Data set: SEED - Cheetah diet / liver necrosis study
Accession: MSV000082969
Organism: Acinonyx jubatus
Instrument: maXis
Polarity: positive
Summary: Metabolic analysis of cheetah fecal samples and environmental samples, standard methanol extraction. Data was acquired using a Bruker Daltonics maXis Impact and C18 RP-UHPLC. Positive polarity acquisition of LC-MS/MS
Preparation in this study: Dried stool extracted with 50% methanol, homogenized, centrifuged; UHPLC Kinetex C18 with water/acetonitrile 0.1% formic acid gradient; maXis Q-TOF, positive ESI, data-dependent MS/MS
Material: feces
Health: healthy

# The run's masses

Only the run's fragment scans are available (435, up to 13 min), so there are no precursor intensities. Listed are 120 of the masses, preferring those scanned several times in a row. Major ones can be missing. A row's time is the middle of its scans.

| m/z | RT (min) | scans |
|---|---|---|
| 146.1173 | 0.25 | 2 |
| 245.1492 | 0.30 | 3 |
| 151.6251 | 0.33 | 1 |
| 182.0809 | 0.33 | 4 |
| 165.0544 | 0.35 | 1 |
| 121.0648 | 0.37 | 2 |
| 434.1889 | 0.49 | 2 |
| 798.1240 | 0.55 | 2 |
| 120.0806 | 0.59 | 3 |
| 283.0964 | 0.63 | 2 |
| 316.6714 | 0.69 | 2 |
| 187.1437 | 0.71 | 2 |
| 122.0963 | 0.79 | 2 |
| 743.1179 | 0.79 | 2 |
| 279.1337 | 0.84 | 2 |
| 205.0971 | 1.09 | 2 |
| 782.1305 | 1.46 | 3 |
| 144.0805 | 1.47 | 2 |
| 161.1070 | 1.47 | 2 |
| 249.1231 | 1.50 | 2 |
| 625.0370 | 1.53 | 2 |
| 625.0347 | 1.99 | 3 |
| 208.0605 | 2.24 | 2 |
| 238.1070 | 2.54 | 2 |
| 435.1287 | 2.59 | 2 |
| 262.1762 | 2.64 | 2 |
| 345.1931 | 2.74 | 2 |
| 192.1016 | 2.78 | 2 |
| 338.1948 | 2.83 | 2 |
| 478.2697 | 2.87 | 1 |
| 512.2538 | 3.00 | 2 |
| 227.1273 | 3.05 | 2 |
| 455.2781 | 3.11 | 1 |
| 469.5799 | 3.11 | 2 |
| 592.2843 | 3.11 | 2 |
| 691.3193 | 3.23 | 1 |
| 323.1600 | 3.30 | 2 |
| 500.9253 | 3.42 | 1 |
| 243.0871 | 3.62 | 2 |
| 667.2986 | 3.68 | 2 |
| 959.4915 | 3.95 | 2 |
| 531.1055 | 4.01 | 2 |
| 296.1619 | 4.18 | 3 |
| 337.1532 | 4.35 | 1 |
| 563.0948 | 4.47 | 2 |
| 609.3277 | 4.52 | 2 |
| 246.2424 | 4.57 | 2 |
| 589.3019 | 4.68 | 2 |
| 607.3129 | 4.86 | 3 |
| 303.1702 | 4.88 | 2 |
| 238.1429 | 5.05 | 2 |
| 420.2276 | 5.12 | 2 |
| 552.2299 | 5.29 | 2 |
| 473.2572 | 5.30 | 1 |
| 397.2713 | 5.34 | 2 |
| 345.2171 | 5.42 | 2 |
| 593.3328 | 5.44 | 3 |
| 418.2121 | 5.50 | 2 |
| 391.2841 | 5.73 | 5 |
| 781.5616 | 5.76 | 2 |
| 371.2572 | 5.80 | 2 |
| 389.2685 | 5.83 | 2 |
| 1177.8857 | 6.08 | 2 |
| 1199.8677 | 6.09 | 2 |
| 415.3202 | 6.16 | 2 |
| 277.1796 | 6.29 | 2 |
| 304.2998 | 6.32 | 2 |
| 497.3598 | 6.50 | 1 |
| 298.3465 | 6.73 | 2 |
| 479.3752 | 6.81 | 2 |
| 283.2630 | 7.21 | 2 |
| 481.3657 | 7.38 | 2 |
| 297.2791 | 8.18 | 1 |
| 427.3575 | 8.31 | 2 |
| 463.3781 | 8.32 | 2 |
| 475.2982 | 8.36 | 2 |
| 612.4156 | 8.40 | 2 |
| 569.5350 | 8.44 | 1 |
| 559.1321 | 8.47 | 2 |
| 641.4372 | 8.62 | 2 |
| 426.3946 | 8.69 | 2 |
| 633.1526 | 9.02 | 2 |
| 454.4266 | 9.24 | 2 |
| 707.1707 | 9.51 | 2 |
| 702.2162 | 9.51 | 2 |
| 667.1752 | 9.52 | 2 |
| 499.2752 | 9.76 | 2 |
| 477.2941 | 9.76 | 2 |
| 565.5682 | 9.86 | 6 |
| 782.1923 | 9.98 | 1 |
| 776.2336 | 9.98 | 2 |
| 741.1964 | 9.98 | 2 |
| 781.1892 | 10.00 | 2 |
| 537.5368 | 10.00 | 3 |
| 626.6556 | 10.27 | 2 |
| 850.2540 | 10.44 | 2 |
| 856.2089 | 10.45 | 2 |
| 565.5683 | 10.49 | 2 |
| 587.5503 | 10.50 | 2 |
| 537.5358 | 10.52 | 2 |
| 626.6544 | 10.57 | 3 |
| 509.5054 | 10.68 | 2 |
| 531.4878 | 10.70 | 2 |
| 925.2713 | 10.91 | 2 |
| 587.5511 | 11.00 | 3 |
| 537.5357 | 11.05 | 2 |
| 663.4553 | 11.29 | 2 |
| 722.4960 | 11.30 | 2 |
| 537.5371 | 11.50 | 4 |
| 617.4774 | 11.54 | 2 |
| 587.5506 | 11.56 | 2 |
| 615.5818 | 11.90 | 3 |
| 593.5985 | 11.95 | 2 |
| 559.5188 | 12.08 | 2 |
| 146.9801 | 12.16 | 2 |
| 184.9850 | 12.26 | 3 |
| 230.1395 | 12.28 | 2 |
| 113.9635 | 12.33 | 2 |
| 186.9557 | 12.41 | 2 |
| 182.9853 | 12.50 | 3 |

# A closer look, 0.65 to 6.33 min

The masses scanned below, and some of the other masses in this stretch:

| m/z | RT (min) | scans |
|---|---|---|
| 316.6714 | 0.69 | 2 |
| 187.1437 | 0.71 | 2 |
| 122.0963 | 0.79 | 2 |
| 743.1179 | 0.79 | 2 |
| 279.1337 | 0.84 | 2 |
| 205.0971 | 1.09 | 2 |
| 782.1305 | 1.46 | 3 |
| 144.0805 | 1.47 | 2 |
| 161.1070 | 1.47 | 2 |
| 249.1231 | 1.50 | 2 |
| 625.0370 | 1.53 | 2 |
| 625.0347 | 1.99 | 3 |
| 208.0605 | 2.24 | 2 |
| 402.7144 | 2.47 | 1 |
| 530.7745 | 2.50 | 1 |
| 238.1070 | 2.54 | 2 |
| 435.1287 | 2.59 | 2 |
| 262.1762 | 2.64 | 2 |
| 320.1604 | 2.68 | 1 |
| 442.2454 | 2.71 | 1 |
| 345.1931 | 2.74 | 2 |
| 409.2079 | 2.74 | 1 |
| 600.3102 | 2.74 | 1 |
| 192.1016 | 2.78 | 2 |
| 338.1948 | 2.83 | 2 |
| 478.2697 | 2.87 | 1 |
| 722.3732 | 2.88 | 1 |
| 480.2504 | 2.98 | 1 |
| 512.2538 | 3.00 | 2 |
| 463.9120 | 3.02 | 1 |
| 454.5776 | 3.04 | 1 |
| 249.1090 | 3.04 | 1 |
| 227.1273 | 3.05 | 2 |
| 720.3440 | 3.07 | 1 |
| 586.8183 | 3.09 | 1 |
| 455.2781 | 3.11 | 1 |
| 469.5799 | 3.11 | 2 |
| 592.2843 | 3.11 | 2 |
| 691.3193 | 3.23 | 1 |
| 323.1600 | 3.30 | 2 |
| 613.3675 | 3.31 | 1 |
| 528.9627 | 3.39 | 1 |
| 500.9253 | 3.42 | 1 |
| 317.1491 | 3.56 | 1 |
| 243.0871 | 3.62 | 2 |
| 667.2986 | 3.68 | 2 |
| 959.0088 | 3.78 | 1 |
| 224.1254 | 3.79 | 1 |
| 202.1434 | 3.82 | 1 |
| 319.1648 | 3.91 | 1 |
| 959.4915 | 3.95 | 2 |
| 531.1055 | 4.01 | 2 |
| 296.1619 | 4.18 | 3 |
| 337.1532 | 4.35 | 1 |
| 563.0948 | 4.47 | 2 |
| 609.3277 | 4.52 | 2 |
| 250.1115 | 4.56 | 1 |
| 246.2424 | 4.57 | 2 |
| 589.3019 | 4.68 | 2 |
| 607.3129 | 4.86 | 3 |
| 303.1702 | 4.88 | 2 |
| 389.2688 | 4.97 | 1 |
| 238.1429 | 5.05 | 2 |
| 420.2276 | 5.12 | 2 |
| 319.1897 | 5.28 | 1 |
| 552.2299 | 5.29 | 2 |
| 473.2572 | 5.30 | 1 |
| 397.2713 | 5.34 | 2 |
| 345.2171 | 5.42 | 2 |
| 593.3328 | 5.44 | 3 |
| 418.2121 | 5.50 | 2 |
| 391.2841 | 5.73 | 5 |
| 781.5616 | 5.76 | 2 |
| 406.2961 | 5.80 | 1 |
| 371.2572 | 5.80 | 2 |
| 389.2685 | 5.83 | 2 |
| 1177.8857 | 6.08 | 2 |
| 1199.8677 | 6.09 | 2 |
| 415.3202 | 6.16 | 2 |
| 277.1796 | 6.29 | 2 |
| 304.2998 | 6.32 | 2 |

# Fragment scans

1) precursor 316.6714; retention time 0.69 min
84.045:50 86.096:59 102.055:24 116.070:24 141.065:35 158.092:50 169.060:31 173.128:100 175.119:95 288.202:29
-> Low-mass fragments fit 116.070 C5H10NO2+, 102.055 C4H8NO2+, 86.096 C5H12N+. Often a marker: 86.096 (leucine or isoleucine immonium); isomers are possible.

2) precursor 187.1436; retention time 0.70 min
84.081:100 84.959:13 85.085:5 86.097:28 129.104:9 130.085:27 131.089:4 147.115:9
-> The ion is C9H19N2O2+. May be an in-source fragment. Estimated probability 0.93.
Fragment ions:
  84.081 C5H10N+
  130.085 C6H12NO2+

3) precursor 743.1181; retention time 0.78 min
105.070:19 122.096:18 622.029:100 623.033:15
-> Low-mass fragments fit 122.096 C8H12N+, 105.070 C8H9+.

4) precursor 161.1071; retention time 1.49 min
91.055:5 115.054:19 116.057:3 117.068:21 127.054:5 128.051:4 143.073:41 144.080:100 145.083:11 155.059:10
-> [M+H]+ of C10H12N2, probably Tryptamine, NCCc1c[nH]c2ccccc12. Estimated probability 0.83.
Fragment ions:
  91.055 C7H7+
  115.054 C9H7+
  143.073 C10H9N+•
  144.080 C10H10N+
Candidates for C10H12N2 [M+H]+, with the chance of each:
  Tryptamine, NCCc1c[nH]c2ccccc12 0.83
  other 0.17

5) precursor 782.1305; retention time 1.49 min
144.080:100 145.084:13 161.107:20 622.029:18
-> Low-mass fragments fit 161.107 C10H13N2+, 144.080 C10H10N+.

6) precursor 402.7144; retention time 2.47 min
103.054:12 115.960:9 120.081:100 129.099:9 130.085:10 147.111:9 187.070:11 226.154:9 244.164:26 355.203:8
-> Low-mass fragments fit 120.081 C8H10N+, 103.054 C8H7+. Often a marker: 120.081 (phenylalanine immonium); isomers are possible.

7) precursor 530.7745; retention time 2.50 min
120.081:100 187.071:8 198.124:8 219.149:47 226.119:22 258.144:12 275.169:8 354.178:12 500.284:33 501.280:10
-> Low-mass fragments fit 120.081 C8H10N+. Often a marker: 120.081 (phenylalanine immonium); isomers are possible.

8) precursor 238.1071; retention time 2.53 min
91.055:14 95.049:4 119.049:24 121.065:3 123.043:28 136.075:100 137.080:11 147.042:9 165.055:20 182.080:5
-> C12H15NO4, [M+H]+, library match (level 2). SMILES CCC(=O)NC(Cc1ccc(O)cc1)C(=O)O.
Fragment ions:
  91.055 C7H7+ benzyl/tropylium
  95.049 C6H7O+
  119.049 C8H7O+
  123.043 C7H7O2+
  136.075 C8H10NO+ tyrosine immonium
  165.055 C9H9O3+
  182.080 C9H12NO3+

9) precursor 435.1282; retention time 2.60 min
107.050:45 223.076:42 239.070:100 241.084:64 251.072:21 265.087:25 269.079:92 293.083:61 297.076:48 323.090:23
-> C21H23O10+; most likely C21H22O10 as [M+H]+. No structure assigned. Estimated probability 0.97.
Fragment ions:
  223.076 C15H11O2+
  239.070 C15H11O3+
  241.084 C15H13O3+
  265.087 C17H13O3+
  269.079 C16H13O4+
  297.076 C17H13O5+
  323.090 C19H15O5+
Candidates for C21H22O10 [M+H]+, with the chance of each:
  O=C1c2ccc(O)c(C3OC(CO)C(O)C(O)C3O)c2OC1(O)Cc1ccc(O)cc1 0.24
  other 0.76

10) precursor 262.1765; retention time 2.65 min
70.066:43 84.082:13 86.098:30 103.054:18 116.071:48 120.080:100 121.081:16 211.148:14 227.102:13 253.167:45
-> Low-mass fragments fit 116.071 C5H10NO2+.

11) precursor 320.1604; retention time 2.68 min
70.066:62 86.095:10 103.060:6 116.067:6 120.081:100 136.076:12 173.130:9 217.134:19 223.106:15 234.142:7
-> Likely Pro-Phe-Gly, O=C(O)CNC(=O)C(Cc1ccccc1)NC(=O)C1CCCN1 or a close isomer (C16H21N3O4, [M+H]+). Estimated probability 0.73.
Fragment ions:
  70.066 C4H8N+
  120.081 C8H10N+
  136.076 C8H10NO+
  217.134 C13H17N2O+
  223.106 C11H15N2O3+

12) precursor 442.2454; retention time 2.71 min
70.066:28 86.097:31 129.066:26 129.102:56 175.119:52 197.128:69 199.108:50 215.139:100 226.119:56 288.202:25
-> Low-mass fragments fit 129.066 C5H9N2O2+.

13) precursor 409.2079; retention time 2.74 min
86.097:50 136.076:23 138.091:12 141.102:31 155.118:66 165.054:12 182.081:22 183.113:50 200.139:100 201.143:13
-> [M+H]+ of C19H28N4O6; a weak lead is Asn-Leu-Tyr, CC(C)CC(NC(=O)C(N)CC(N)=O)C(=O)NC(Cc1ccc(O)cc1)C(=O)O or something close to it. Estimated probability 0.52.
Fragment ions:
  86.097 C5H12N+
  136.076 C8H10NO+
  138.091 C8H12NO+
  141.102 C7H13N2O+
  155.118 C8H15N2O+
  165.054 C9H9O3+
  182.081 C9H12NO3+
  183.113 C9H15N2O2+
  200.139 C9H18N3O2+
Candidates for C19H28N4O6 [M+H]+, with the chance of each:
  Asn-Leu-Tyr, CC(C)CC(NC(=O)C(N)CC(N)=O)C(=O)NC(Cc1ccc(O)cc1)C(=O)O 0.42
  Asn-Ile-Tyr, CCC(C)C(NC(=O)C(N)CC(N)=O)C(=O)NC(Cc1ccc(O)cc1)C(=O)O 0.10
  other 0.48

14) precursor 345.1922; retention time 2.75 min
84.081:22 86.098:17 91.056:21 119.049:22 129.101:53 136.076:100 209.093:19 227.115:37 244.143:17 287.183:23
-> Low-mass fragments fit 136.076 C8H10NO+, 84.081 C5H10N+. Often a marker: 136.076 (tyrosine immonium), 84.081 (lysine or pipecolate immonium); isomers are possible.

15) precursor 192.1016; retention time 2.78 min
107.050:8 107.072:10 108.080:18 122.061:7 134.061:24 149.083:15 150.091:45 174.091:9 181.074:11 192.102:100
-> The ion is C11H14NO2+. A better scan would help confirm this. Estimated probability 0.97.
Fragment ions:
  107.050 C7H7O+
  107.072 C7H9N+•
  149.083 C9H11NO+•
  150.091 C9H12NO+
  174.091 C11H12NO+
  192.102 precursor

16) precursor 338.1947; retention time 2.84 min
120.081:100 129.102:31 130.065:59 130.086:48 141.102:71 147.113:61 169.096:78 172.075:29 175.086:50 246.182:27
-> Low-mass fragments fit 147.113 C6H15N2O2+, 130.065 C9H8N+, 120.081 C8H10N+. Often a marker: 130.065 (indole methylene), 120.081 (phenylalanine immonium); isomers are possible.

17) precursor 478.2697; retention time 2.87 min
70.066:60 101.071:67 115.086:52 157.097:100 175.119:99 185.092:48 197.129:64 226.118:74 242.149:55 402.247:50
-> Best ion formula, uncertain: C28H36N3O4+. Another ion of the same compound would help confirm this. Estimated probability 0.59.
Fragment ions:
  70.066 C4H8N+
  101.071 C4H9N2O+
  115.086 C5H11N2O+
  157.097 C7H13N2O2+
  185.092 C8H13N2O3+
  197.129 C10H17N2O2+
  226.118 C10H16N3O3+
  242.149 C11H20N3O3+

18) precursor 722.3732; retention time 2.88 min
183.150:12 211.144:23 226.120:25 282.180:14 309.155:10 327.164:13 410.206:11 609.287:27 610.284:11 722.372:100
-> C33H52N7O11+; most likely C33H51N7O11 as [M+H]+. No structure assigned. Estimated probability 0.86.
Fragment ions:
  211.144 C11H19N2O2+
  282.180 C14H24N3O3+
  327.164 C13H27O9+
  410.206 C23H28N3O4+
  609.287 C27H41N6O10+
  722.372 precursor

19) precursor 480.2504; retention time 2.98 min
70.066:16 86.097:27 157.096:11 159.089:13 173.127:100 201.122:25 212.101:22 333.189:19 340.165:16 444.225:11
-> Low-mass fragments fit 70.066 C4H8N+. Often a marker: 70.066 (proline immonium); isomers are possible.

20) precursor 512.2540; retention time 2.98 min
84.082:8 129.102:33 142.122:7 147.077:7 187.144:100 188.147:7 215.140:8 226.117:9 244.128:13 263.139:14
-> Low-mass fragments fit 147.077 C5H11N2O3+, 129.102 C6H13N2O+.

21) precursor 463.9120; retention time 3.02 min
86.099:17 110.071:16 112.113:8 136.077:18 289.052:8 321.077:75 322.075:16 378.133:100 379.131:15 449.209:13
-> Low-mass fragments fit 110.071 C5H8N3+. Often a marker: 110.071 (histidine immonium); isomers are possible.

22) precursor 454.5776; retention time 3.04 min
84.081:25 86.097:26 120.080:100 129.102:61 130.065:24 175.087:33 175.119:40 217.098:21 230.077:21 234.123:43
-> Low-mass fragments fit 130.065 C9H8N+, 120.080 C8H10N+, 86.097 C5H12N+, 84.081 C5H10N+. Often a marker: 130.065 (indole methylene), 120.080 (phenylalanine immonium), 86.097 (leucine or isoleucine immonium); isomers are possible.

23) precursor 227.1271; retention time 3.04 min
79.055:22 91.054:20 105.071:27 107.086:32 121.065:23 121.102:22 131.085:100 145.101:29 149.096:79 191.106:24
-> C12H18O4, seen as [M+H]+. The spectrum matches 12-hydroxyjasmonic acid, O=C(O)CC1CCC(=O)C1CC=CCCO (MSI level 2). Regioisomers cannot be ruled out by MS2.
Fragment ions:
  79.055 C6H7+
  91.054 C7H7+
  107.086 C8H11+
  121.065 C8H9O+
  131.085 C10H11+
  145.101 C11H13+
  149.096 C10H13O+
  191.106 C12H15O2+

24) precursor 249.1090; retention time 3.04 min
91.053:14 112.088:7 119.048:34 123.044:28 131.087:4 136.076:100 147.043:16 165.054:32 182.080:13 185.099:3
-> Elutes with scan 23, and the two masses fit one molecule, C12H18O4, as [M+H]+ there and [M+Na]+ here. The ion is then C12H18NaO4+.

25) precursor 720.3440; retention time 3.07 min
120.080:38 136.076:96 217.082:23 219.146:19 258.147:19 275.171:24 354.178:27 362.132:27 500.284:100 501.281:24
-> Low-mass fragments fit 136.076 C8H10NO+, 120.080 C8H10N+. Often a marker: 136.076 (tyrosine immonium), 120.080 (phenylalanine immonium); isomers are possible.

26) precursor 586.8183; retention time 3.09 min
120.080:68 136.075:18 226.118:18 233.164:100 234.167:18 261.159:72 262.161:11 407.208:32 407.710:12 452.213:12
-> Low-mass fragments fit 120.080 C8H10N+. Often a marker: 120.080 (phenylalanine immonium); isomers are possible.

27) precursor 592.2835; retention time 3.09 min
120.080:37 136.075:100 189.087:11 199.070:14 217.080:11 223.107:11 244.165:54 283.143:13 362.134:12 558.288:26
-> Low-mass fragments fit 120.080 C8H10N+. Often a marker: 120.080 (phenylalanine immonium); isomers are possible.

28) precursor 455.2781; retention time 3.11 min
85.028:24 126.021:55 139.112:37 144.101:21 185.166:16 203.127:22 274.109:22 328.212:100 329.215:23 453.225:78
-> Low-mass fragments fit 85.028 C4H5O2+.

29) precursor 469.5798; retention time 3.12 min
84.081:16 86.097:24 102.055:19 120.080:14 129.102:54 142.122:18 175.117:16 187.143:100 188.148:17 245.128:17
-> Low-mass fragments fit 120.080 C8H10N+, 102.055 C4H8NO2+, 84.081 C5H10N+. Often a marker: 84.081 (lysine or pipecolate immonium); isomers are possible.

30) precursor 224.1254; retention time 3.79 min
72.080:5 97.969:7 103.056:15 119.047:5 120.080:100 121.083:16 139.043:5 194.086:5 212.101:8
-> C10H19NNaO3+; most likely C10H19NO3 as [M+Na]+. No structure assigned. Another ion of the same compound would help confirm this. Estimated probability 0.93.
Fragment ions:
  119.047 C6H8NaO+
  120.080 C8H10N+

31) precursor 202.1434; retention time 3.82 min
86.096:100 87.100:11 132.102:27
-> Comes out with scan 30, and the two masses fit one molecule, C10H19NO3, as [M+Na]+ there and [M+H]+ here. The ion is then C10H20NO3+.
Fragment ions:
  86.096 C5H12N+
  132.102 C6H14NO2+

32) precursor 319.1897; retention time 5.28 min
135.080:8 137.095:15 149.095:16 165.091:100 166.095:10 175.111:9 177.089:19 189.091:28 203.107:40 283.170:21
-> C19H27O4+; most likely C19H26O4 as [M+H]+. No structure assigned. Estimated probability 0.93.
Fragment ions:
  135.080 C9H11O+
  137.095 C9H13O+
  165.091 C10H13O2+
  175.111 C12H15O+
  189.091 C12H13O2+
  203.107 C13H15O2+
  283.170 C19H23O2+

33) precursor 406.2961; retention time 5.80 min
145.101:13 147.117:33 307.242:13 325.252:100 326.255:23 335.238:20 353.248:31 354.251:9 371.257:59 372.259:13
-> C24H40NO4+; most likely C24H36O4 as [M+NH4]+. No structure assigned. Estimated probability 0.97.
Fragment ions:
  145.101 C11H13+
  147.117 C11H15+
  307.242 C23H31+
  325.252 C23H33O+
  335.238 C24H31O+
  353.248 C24H33O2+
  371.257 C24H35O3+
Candidates for C24H36O4 [M+NH4]+, with the chance of each:
  3,12-Diketocholanic acid, CC(CCC(=O)O)C1CCC2C3CCC4CC(=O)CCC4(C)C3CC(=O)C12C 0.45
  3,7-Diketocholanic acid, CC(CCC(=O)O)C1CCC2C3C(=O)CC4CC(=O)CCC4(C)C3CCC12C 0.07
  other 0.48

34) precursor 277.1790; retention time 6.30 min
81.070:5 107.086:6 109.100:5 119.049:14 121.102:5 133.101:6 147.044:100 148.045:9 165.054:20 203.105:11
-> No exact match. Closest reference: Dibutyl phthalate, CCCCOC(=O)c1ccccc1C(=O)OCCCC ([M+H]+ 279.1591), shifted by -1.9793 (+CH2 -O). That gives C17H24O3 ([M+H]+). The scaffold is a hypothesis.
Fragment ions:
  81.070 C6H9+
  109.100 C8H13+
  119.049 C8H7O+
  121.102 C9H13+
  133.101 C10H13+
  147.044 C9H7O2+
  165.054 C9H9O3+

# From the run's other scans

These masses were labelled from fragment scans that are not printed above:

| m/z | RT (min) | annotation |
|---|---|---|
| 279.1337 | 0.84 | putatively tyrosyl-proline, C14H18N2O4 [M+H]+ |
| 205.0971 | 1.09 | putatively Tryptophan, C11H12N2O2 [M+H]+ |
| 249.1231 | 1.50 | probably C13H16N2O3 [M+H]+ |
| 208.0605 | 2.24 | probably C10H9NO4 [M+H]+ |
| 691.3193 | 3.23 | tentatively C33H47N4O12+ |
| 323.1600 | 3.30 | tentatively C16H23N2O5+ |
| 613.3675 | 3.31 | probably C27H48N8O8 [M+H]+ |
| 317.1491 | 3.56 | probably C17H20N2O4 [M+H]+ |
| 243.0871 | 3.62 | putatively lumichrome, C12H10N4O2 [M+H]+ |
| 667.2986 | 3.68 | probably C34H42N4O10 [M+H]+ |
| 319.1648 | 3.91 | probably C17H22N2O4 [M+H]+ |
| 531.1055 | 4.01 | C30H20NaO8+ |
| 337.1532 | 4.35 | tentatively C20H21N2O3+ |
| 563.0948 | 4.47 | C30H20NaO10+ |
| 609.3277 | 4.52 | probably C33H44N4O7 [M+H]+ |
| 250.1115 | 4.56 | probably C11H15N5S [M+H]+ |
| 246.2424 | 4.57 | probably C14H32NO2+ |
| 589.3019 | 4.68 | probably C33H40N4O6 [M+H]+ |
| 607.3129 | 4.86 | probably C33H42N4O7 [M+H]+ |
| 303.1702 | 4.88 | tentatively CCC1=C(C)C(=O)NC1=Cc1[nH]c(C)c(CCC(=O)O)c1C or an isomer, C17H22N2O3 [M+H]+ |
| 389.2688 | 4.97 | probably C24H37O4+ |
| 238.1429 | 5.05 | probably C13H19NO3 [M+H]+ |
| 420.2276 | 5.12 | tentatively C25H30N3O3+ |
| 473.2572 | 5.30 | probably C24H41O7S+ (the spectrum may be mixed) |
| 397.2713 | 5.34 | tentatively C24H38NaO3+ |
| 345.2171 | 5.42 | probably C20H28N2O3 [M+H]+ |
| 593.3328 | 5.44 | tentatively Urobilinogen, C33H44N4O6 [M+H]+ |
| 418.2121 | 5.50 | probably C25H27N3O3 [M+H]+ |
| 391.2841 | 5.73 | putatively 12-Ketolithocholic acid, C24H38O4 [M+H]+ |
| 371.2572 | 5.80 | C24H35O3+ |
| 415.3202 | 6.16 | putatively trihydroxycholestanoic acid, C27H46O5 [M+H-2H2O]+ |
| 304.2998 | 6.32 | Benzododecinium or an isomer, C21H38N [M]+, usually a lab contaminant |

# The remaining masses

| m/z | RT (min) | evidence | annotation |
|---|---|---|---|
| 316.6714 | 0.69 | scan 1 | unlabelled |
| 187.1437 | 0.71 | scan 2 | probably C9H19N2O2+ |
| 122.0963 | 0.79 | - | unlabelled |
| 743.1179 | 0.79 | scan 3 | unlabelled |
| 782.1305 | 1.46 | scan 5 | unlabelled |
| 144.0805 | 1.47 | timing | probably [M+H-NH3]+ of the molecule that gives 161.1070 (likely Tryptamine) |
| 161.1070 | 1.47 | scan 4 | likely Tryptamine, C10H12N2 [M+H]+ |
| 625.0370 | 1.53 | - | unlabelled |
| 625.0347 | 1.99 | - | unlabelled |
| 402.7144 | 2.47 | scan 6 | unlabelled |
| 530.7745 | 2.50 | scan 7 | unlabelled |
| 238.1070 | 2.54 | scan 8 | putatively CCC(=O)NC(Cc1ccc(O)cc1)C(=O)O, C12H15NO4 [M+H]+ |
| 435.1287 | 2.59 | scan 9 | probably C21H22O10 [M+H]+ |
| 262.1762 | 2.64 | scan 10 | unlabelled |
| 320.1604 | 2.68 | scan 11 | likely Pro-Phe-Gly or an isomer, C16H21N3O4 [M+H]+ |
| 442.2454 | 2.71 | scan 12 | unlabelled |
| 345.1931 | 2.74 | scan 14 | unlabelled |
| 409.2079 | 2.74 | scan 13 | tentatively Asn-Leu-Tyr or an isomer, C19H28N4O6 [M+H]+ |
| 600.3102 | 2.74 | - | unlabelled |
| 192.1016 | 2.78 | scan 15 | probably C11H14NO2+ |
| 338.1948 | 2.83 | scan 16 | unlabelled |
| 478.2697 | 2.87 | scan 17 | tentatively C28H36N3O4+ |
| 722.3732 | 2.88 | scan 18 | probably C33H51N7O11 [M+H]+ |
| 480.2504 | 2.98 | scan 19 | unlabelled |
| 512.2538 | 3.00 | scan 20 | unlabelled |
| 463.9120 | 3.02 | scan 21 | unlabelled |
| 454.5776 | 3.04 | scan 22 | unlabelled |
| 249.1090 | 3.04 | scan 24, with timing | probably [M+Na]+ of the molecule that gives 227.1273 (putatively 12-hydroxyjasmonic acid) |
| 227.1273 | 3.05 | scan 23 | putatively 12-hydroxyjasmonic acid, C12H18O4 [M+H]+ |
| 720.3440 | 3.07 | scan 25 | unlabelled |
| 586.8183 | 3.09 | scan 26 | unlabelled |
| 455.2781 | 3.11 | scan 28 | unlabelled |
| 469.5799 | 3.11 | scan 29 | unlabelled |
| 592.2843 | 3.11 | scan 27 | unlabelled |
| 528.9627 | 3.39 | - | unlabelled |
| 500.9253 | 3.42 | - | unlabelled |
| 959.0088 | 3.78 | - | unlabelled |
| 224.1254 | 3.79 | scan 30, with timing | probably [M+Na]+ of the molecule that gives 202.1434 (C10H19NO3) |
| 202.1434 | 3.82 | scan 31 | probably C10H19NO3 [M+H]+ |
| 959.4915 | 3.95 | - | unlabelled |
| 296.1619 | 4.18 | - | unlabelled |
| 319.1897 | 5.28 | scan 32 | probably C19H26O4 [M+H]+ |
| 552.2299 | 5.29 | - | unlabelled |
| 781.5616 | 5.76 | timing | probably [2M+H]+ of the molecule that gives 391.2841 (putatively 12-Ketolithocholic acid) |
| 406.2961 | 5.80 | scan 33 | probably C24H36O4 [M+NH4]+ |
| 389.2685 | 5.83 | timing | probably [M+H]+ of the molecule that gives 406.2961 (C24H36O4) |
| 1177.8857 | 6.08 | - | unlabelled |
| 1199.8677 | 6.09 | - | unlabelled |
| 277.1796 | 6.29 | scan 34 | probably C17H24O3 [M+H]+ |

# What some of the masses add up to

- At 1.47 min, 2 masses probably come from one molecule, likely Tryptamine (C10H12N2): 161.1070 [M+H]+ and 144.0805 [M+H-NH3]+.
- At 3.05 min, 2 masses probably come from one molecule, putatively 12-hydroxyjasmonic acid (C12H18O4): 227.1273 [M+H]+ and 249.1090 [M+Na]+.
- At 3.82 min, 2 masses probably come from one molecule, C10H19NO3: 202.1434 [M+H]+ and 224.1254 [M+Na]+.
- At 5.73 min, 2 masses probably come from one molecule, putatively 12-Ketolithocholic acid (C24H38O4): 391.2841 [M+H]+ and 781.5616 [2M+H]+.
- At 5.80 min, 2 masses probably come from one molecule, C24H36O4: 406.2961 [M+NH4]+ and 389.2685 [M+H]+.